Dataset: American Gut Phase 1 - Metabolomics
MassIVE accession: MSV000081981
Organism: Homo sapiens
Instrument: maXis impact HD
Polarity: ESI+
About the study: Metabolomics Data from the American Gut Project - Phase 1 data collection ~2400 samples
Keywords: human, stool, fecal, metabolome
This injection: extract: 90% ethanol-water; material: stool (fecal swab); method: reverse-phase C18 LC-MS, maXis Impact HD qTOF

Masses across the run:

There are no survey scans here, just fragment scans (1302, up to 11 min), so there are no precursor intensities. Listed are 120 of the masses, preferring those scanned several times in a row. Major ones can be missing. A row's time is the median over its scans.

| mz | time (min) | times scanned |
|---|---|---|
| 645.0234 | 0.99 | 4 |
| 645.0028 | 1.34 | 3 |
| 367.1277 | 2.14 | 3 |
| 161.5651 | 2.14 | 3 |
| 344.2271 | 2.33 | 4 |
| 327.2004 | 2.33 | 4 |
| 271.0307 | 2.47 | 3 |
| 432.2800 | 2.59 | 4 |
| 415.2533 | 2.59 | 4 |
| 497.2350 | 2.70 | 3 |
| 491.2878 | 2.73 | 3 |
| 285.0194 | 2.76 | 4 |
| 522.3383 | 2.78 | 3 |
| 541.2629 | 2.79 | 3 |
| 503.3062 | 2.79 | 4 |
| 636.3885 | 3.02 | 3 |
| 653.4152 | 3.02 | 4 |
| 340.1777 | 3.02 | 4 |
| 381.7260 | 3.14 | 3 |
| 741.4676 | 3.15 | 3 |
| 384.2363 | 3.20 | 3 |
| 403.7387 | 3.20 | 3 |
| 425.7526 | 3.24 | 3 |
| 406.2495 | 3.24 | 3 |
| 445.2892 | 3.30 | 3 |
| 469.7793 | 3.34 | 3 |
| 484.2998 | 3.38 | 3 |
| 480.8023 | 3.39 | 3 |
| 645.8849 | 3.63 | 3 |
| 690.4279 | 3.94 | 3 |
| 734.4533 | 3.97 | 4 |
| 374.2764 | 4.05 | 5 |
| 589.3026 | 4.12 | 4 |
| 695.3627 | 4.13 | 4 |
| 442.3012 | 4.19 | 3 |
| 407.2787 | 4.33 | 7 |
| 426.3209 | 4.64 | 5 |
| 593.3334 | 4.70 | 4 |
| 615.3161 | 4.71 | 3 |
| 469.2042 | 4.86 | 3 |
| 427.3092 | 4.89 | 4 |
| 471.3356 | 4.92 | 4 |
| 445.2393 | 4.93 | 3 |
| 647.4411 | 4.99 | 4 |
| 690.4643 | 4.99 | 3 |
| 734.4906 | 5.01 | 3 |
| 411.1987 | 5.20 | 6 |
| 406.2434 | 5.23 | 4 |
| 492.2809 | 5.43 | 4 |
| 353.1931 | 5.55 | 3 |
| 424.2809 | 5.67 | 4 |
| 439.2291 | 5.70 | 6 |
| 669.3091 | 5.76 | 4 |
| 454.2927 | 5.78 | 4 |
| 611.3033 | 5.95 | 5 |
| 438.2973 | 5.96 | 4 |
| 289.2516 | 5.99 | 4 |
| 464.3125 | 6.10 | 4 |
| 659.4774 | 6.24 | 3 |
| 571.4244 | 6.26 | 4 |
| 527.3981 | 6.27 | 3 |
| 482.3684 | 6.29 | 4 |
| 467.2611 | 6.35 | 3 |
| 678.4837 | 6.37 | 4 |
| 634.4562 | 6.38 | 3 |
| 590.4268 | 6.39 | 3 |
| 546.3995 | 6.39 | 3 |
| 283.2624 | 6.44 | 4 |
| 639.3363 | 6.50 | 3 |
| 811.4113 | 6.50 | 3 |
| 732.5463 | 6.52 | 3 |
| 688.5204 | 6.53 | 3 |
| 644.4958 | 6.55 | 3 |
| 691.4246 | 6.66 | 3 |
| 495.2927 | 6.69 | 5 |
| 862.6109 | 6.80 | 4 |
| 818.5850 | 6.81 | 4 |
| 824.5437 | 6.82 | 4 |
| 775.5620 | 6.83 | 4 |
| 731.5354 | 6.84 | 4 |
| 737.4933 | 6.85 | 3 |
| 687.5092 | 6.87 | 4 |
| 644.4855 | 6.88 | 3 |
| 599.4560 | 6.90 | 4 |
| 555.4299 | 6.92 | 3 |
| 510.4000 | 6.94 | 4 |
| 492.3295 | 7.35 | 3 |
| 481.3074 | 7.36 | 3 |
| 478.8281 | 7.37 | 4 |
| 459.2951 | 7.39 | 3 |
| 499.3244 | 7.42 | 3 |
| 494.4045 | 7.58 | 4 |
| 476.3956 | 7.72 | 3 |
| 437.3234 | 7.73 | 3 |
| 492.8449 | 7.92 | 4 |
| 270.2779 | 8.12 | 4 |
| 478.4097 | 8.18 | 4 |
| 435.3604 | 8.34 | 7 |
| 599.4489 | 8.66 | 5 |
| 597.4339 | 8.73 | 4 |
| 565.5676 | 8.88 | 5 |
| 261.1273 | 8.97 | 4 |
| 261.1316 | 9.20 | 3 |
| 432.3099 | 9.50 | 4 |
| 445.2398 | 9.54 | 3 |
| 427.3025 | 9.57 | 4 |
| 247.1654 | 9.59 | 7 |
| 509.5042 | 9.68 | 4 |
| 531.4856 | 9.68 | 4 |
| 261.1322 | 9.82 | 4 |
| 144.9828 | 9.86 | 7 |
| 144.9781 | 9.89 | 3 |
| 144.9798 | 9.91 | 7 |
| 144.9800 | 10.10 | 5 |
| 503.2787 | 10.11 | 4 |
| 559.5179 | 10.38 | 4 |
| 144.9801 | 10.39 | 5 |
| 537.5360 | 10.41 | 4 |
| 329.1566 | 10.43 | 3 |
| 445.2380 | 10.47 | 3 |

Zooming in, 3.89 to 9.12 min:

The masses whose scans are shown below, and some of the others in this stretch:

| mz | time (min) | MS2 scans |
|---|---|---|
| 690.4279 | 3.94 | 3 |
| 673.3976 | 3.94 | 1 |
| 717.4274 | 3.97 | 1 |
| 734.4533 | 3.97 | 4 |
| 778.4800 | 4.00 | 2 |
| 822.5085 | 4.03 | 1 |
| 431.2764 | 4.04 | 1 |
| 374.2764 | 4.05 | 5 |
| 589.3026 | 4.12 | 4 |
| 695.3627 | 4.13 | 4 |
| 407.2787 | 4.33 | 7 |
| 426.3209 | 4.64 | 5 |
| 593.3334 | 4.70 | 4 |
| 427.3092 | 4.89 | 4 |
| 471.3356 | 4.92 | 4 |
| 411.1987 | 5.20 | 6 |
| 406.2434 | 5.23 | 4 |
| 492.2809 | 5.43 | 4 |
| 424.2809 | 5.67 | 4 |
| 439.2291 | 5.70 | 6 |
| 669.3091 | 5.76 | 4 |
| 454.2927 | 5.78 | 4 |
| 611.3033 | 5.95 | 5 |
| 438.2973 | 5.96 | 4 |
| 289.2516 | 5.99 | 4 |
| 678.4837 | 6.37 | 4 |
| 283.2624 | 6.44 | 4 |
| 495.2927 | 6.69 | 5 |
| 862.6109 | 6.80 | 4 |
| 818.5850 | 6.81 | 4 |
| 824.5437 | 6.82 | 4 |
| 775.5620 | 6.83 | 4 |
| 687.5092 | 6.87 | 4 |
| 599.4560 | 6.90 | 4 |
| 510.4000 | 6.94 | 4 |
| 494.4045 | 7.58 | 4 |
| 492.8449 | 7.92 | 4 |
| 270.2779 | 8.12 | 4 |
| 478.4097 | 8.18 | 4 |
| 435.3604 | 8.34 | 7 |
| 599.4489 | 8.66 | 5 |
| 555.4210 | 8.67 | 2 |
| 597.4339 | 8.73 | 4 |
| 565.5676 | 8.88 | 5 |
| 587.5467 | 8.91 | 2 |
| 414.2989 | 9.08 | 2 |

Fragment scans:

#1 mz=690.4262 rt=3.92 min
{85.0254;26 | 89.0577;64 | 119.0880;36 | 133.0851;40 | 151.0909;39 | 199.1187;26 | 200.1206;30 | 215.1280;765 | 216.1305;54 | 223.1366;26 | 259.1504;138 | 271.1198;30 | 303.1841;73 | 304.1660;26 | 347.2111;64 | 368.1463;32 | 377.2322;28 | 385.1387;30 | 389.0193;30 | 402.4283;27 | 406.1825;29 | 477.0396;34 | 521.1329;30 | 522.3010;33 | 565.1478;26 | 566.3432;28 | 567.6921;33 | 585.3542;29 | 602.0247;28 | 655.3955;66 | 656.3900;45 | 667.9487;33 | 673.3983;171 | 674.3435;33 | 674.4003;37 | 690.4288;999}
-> Neutral losses: NH3 to 673.3983. Tentative formulas, best first: C35H61N3NaO9+, score 0.15.

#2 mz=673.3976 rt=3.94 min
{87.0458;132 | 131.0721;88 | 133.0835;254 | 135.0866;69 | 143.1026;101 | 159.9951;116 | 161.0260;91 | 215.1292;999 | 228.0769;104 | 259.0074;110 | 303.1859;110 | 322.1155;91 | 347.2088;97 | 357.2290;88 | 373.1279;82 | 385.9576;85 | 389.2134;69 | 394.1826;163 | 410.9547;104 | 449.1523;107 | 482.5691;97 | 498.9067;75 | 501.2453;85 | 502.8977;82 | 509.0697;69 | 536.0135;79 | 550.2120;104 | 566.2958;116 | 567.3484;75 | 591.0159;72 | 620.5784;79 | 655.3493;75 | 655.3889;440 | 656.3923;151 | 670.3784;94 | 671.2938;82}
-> Ion formula probably C31H61O15+. This scan alone may not settle the call.

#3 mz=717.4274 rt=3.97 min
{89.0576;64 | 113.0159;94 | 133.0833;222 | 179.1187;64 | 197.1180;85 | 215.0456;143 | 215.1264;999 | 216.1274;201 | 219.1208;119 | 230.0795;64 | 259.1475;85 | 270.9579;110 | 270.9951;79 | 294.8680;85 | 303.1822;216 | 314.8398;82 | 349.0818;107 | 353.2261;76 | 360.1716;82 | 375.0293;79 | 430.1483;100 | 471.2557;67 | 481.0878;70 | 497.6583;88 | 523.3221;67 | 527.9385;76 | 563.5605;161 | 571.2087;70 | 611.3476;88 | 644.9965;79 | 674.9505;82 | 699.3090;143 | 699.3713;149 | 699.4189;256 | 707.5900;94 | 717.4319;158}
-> Ion formula C33H65O16+; adduct and structure open. This scan alone may not settle the call.

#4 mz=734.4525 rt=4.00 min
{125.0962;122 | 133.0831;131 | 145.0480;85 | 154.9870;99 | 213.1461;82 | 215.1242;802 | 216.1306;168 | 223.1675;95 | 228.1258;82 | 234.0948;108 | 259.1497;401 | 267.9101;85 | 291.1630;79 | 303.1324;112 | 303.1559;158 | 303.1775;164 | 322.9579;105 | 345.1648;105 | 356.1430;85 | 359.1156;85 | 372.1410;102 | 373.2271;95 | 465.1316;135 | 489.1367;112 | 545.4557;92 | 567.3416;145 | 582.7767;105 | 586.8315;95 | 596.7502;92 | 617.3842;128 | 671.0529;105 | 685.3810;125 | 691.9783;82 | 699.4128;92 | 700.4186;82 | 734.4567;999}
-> Ion formula C33H68NO16+; adduct and structure open. This scan alone may not settle the call.

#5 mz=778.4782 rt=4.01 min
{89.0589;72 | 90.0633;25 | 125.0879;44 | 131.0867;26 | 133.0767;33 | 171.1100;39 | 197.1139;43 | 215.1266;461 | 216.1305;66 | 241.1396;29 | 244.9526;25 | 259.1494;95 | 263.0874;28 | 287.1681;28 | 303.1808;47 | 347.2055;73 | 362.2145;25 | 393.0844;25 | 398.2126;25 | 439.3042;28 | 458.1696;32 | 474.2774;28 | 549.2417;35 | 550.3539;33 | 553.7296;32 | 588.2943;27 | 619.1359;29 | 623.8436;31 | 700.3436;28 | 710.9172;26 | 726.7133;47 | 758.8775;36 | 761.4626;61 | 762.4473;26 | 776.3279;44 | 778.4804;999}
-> Likely formula C35H68O17 ([M+NH4]+, ion C35H72NO17+). This scan alone may not settle the call.
Peak assignments:
  89.0589 C4H9O2+
  215.1266 C11H19O4+
  303.1808 C15H27O6+
  347.2055 C17H31O7+
  362.2145 C17H32NO7+
  398.2126 C27H28NO2+
  762.4473 C34H68NO17+
  778.4804 C35H72NO17+ (precursor)
Structure candidates for C35H68O17 [M+NH4]+, most likely first:
  19% O=C(O)CCCCCCCC(=O)OCCOCCOCCOCCOCCOCCOCCOCCOCCOCCOCCOCCOCCO (in silico)
  81% other

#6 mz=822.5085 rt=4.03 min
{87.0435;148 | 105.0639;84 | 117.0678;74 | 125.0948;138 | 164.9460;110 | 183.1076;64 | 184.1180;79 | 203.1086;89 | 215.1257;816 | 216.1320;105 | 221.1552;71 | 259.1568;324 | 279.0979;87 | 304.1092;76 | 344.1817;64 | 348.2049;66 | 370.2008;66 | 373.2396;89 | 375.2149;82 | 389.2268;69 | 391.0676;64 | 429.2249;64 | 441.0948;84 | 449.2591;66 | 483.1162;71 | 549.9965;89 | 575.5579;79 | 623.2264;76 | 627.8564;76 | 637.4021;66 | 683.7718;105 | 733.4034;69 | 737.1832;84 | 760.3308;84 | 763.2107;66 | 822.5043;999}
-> Ion formula C37H76NO18+; adduct and structure open. This scan alone may not settle the call.

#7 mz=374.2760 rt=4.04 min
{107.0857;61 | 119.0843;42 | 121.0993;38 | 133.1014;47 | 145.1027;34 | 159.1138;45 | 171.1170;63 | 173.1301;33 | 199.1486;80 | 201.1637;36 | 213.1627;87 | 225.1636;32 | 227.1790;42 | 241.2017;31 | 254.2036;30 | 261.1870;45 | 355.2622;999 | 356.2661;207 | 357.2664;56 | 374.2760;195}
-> Small ions: 171.1170 C13H15+, 107.0857 C8H11+.

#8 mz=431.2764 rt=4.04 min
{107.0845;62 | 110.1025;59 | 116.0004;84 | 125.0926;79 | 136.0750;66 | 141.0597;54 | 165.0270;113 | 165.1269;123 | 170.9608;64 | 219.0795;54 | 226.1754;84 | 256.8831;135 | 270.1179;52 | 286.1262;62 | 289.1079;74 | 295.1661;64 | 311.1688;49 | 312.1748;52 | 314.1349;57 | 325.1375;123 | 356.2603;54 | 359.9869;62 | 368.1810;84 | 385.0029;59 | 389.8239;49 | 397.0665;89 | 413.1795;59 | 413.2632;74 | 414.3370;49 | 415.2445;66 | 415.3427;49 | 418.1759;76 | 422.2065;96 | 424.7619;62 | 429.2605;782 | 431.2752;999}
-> Ion formula probably C24H40NaO5+.

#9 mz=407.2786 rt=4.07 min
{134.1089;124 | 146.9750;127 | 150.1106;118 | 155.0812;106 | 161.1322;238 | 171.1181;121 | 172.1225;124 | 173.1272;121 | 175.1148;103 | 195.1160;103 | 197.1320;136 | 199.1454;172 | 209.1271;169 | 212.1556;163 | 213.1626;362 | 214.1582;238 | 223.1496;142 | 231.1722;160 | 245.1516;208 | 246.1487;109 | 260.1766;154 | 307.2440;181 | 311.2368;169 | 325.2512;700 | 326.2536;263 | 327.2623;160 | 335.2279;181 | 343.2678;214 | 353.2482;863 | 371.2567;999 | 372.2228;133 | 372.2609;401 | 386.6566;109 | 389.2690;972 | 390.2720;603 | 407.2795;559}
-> Likely formula C24H38O5 ([M+H]+, ion C24H39O5+). Likely class: Steroids and steroid derivatives.
Peak assignments:
  134.1089 C10H14+•
  161.1322 C12H17+
  195.1160 C15H15+
  197.1320 C15H17+
  212.1556 C16H20+•
  213.1626 C16H21+
  245.1516 C16H21O2+
  260.1766 C17H24O2+•
  311.2368 C22H31O+
  325.2512 C23H33O+
  353.2482 C24H33O2+
  371.2567 C24H35O3+
  389.2690 C24H37O4+
  407.2795 C24H39O5+ (precursor)

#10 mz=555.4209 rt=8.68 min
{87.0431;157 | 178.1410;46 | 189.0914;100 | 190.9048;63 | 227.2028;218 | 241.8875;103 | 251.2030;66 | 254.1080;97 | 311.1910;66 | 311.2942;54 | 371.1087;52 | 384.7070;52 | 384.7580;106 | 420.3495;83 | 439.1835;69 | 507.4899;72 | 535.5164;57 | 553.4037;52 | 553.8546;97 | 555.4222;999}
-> Ion formula probably C30H60NaO7+. This scan alone may not settle the call.

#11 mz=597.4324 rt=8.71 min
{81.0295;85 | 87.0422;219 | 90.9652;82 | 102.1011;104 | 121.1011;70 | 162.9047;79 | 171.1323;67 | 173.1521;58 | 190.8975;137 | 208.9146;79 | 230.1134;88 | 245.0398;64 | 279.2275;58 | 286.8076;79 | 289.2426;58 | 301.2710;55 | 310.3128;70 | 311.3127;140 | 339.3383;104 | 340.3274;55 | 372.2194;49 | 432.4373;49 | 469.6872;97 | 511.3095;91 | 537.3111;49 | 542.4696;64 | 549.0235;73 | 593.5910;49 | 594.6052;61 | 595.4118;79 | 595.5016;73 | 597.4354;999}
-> Ion formula probably C32H62NaO8+. This ion alone may not settle the call.

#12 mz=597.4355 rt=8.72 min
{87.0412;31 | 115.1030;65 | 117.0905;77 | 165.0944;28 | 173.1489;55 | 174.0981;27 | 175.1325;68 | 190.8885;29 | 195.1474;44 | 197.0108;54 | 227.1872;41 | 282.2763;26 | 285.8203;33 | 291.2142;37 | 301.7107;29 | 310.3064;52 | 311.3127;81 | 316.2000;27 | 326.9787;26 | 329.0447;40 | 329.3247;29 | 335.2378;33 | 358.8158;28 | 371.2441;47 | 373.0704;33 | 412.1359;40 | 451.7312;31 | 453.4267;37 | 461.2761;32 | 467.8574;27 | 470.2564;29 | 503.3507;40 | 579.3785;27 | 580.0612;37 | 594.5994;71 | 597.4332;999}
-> Ion formula probably C32H62NaO8+. This ion alone may not settle the call.

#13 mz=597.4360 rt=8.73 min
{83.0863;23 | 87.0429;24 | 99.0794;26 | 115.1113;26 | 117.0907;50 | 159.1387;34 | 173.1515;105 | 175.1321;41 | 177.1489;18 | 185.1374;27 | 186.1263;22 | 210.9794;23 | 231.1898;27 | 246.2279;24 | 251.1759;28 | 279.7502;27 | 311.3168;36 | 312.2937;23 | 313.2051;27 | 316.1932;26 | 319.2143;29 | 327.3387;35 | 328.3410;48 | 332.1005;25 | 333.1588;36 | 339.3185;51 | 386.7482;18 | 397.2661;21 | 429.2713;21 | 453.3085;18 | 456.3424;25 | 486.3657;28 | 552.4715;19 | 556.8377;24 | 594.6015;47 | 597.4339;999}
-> Ion formula probably C32H62NaO8+. This ion alone may not settle the call.

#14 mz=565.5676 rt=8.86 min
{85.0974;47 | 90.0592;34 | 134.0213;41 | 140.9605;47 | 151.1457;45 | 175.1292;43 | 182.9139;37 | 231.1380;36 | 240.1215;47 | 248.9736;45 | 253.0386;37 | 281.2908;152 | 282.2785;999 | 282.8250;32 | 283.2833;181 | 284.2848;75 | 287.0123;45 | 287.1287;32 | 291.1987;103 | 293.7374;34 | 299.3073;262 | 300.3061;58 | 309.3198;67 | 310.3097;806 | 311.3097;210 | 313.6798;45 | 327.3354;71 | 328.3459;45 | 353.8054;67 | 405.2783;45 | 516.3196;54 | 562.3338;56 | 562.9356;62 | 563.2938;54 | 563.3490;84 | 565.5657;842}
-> [M+H]+ of C36H72N2O2; a weak lead is N-[2-(hexadecanoylamino)ethyl]octadecanamide, CCCCCCCCCCCCCCCCCC(=O)NCCNC(=O)CCCCCCCCCCCCCCC or something close to it. This scan alone may not settle the call.
Peak assignments:
  282.2785 C18H36NO+
  310.3097 C20H40NO+
  327.3354 C20H43N2O+
  565.5657 C36H73N2O2+ (precursor)

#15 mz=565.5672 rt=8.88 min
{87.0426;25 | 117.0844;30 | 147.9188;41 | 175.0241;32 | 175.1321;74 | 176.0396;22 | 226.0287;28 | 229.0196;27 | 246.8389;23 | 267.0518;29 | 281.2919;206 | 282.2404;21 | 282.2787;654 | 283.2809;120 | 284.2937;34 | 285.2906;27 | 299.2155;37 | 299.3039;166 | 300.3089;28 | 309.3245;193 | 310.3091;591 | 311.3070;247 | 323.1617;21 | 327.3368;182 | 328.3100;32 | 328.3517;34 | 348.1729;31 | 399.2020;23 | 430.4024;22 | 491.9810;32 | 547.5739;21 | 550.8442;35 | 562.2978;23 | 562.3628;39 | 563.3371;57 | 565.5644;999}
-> Likely formula C36H72N2O2 ([M+H]+, ion C36H73N2O2+).
Peak assignments:
  282.2787 C18H36NO+
  284.2937 C18H38NO+
  285.2906 C17H37N2O+
  299.3039 C18H39N2O+
  309.3245 C20H41N2+
  310.3091 C20H40NO+
  311.3070 C19H39N2O+
  327.3368 C20H43N2O+
  565.5644 C36H73N2O2+ (precursor)
Structure candidates for C36H72N2O2 [M+H]+, most likely first:
  38% N-[2-(hexadecanoylamino)ethyl]octadecanamide, CCCCCCCCCCCCCCCCCC(=O)NCCNC(=O)CCCCCCCCCCCCCCC
  16% N-[4-(hexadecanoylamino)butyl]hexadecanamide, CCCCCCCCCCCCCCCC(=O)NCCCCNC(=O)CCCCCCCCCCCCCCC
  3% 2-[1-(octadecanoylamino)ethyl]hexadecanamide, CCCCCCCCCCCCCCCCCC(=O)NC(C)C(CCCCCCCCCCCCCC)C(N)=O
  43% other

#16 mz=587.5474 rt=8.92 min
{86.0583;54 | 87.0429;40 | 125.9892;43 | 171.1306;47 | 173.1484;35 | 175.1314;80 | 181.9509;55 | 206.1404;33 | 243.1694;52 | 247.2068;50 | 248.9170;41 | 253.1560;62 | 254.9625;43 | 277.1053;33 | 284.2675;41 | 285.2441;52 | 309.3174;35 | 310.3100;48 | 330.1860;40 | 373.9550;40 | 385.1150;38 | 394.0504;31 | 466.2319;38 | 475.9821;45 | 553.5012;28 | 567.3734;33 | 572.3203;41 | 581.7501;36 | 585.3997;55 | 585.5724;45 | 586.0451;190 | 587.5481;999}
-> Elutes with scan 14, and together they fit one molecule, C36H72N2O2, as [M+H]+ there and [M+Na]+ here. The ion is then C36H72N2NaO2+.

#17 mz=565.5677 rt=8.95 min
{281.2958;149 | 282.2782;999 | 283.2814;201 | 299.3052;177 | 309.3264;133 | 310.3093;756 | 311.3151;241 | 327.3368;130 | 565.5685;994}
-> Likely N-[2-(hexadecanoylamino)ethyl]octadecanamide, CCCCCCCCCCCCCCCCCC(=O)NCCNC(=O)CCCCCCCCCCCCCCC or a close isomer (C36H72N2O2, [M+H]+). Likely class: Fatty Acyls.
Peak assignments:
  281.2958 C18H37N2+
  282.2782 C18H36NO+
  299.3052 C18H39N2O+
  309.3264 C20H41N2+
  310.3093 C20H40NO+
  327.3368 C20H43N2O+
  565.5685 C36H73N2O2+ (precursor)

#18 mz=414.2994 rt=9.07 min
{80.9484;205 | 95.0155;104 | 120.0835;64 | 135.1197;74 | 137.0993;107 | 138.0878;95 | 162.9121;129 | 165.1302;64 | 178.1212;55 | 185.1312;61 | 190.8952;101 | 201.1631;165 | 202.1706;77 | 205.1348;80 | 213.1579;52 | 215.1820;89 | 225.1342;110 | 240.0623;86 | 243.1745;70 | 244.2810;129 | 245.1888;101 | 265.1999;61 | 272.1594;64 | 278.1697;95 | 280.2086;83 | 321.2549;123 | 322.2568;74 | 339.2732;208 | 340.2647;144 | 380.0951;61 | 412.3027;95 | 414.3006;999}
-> Ion formula probably C26H40NO3+.

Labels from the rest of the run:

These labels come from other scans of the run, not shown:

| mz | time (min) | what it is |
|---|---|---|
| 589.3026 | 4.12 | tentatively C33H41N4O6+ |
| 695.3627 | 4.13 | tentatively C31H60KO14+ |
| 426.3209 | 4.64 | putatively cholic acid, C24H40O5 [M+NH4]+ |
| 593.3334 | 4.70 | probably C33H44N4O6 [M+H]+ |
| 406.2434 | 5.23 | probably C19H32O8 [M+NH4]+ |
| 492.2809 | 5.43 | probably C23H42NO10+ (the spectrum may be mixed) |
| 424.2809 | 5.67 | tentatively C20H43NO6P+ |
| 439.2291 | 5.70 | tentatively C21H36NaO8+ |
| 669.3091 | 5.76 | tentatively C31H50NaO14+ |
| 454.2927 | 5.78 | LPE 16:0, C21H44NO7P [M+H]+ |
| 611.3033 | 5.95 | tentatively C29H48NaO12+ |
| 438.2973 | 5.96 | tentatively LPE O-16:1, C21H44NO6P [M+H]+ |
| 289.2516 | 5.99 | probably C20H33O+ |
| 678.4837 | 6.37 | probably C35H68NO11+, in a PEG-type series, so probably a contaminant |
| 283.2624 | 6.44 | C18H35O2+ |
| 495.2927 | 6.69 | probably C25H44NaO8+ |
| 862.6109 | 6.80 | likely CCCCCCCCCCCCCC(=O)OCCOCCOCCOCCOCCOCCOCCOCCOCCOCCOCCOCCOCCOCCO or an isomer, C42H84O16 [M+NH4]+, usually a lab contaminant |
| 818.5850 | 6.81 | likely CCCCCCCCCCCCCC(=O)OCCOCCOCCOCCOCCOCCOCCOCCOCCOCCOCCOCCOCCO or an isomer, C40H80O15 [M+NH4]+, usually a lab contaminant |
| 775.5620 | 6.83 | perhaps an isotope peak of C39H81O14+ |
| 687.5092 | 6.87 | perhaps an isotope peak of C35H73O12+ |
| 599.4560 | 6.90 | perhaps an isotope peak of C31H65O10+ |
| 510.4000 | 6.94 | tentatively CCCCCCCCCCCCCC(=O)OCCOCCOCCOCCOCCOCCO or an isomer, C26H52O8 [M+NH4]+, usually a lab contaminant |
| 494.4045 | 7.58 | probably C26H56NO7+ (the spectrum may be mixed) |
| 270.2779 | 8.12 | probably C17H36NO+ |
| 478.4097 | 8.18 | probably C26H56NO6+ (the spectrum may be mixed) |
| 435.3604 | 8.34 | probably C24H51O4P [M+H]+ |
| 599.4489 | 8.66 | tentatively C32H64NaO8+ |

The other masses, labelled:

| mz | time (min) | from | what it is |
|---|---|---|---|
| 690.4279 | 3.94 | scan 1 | no label |
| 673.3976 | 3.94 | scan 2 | tentatively C31H61O15+, in a PEG-type series, so probably a contaminant |
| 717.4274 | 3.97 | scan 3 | probably C33H65O16+, in a PEG-type series, so probably a contaminant |
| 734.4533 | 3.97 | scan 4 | probably C33H68NO16+ |
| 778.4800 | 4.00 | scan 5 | probably C35H68O17 [M+NH4]+ |
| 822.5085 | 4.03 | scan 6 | probably C37H76NO18+ |
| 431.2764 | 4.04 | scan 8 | tentatively C24H40NaO5+ |
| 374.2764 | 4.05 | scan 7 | no label |
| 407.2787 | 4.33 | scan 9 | probably C24H38O5 [M+H]+ |
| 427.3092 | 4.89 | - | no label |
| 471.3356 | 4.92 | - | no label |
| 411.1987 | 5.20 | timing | probably [M+Na]+ of the molecule that gives 406.2434 (C19H32O8) |
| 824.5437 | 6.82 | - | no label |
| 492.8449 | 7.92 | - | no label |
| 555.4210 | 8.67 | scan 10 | tentatively C30H60NaO7+ |
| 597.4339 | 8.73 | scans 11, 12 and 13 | tentatively C32H62NaO8+ |
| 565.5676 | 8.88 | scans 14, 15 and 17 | likely N-[2-(hexadecanoylamino)ethyl]octadecanamide or an isomer, C36H72N2O2 [M+H]+, usually a lab contaminant |
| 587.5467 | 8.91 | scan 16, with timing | probably [M+Na]+ of the molecule that gives 565.5676 (likely N-[2-(hexadecanoylamino)ethyl]octadecanamide or an isomer), usually a lab contaminant |
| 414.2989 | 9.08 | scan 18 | tentatively C26H40NO3+ |

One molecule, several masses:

- At 5.23 min, 2 masses probably come from one molecule, C19H32O8: 406.2434 [M+NH4]+ and 411.1987 [M+Na]+.
- At 8.88 min, 2 masses probably come from one molecule, likely N-[2-(hexadecanoylamino)ethyl]octadecanamide or an isomer (C36H72N2O2), usually a lab contaminant: 565.5676 [M+H]+ and 587.5467 [M+Na]+.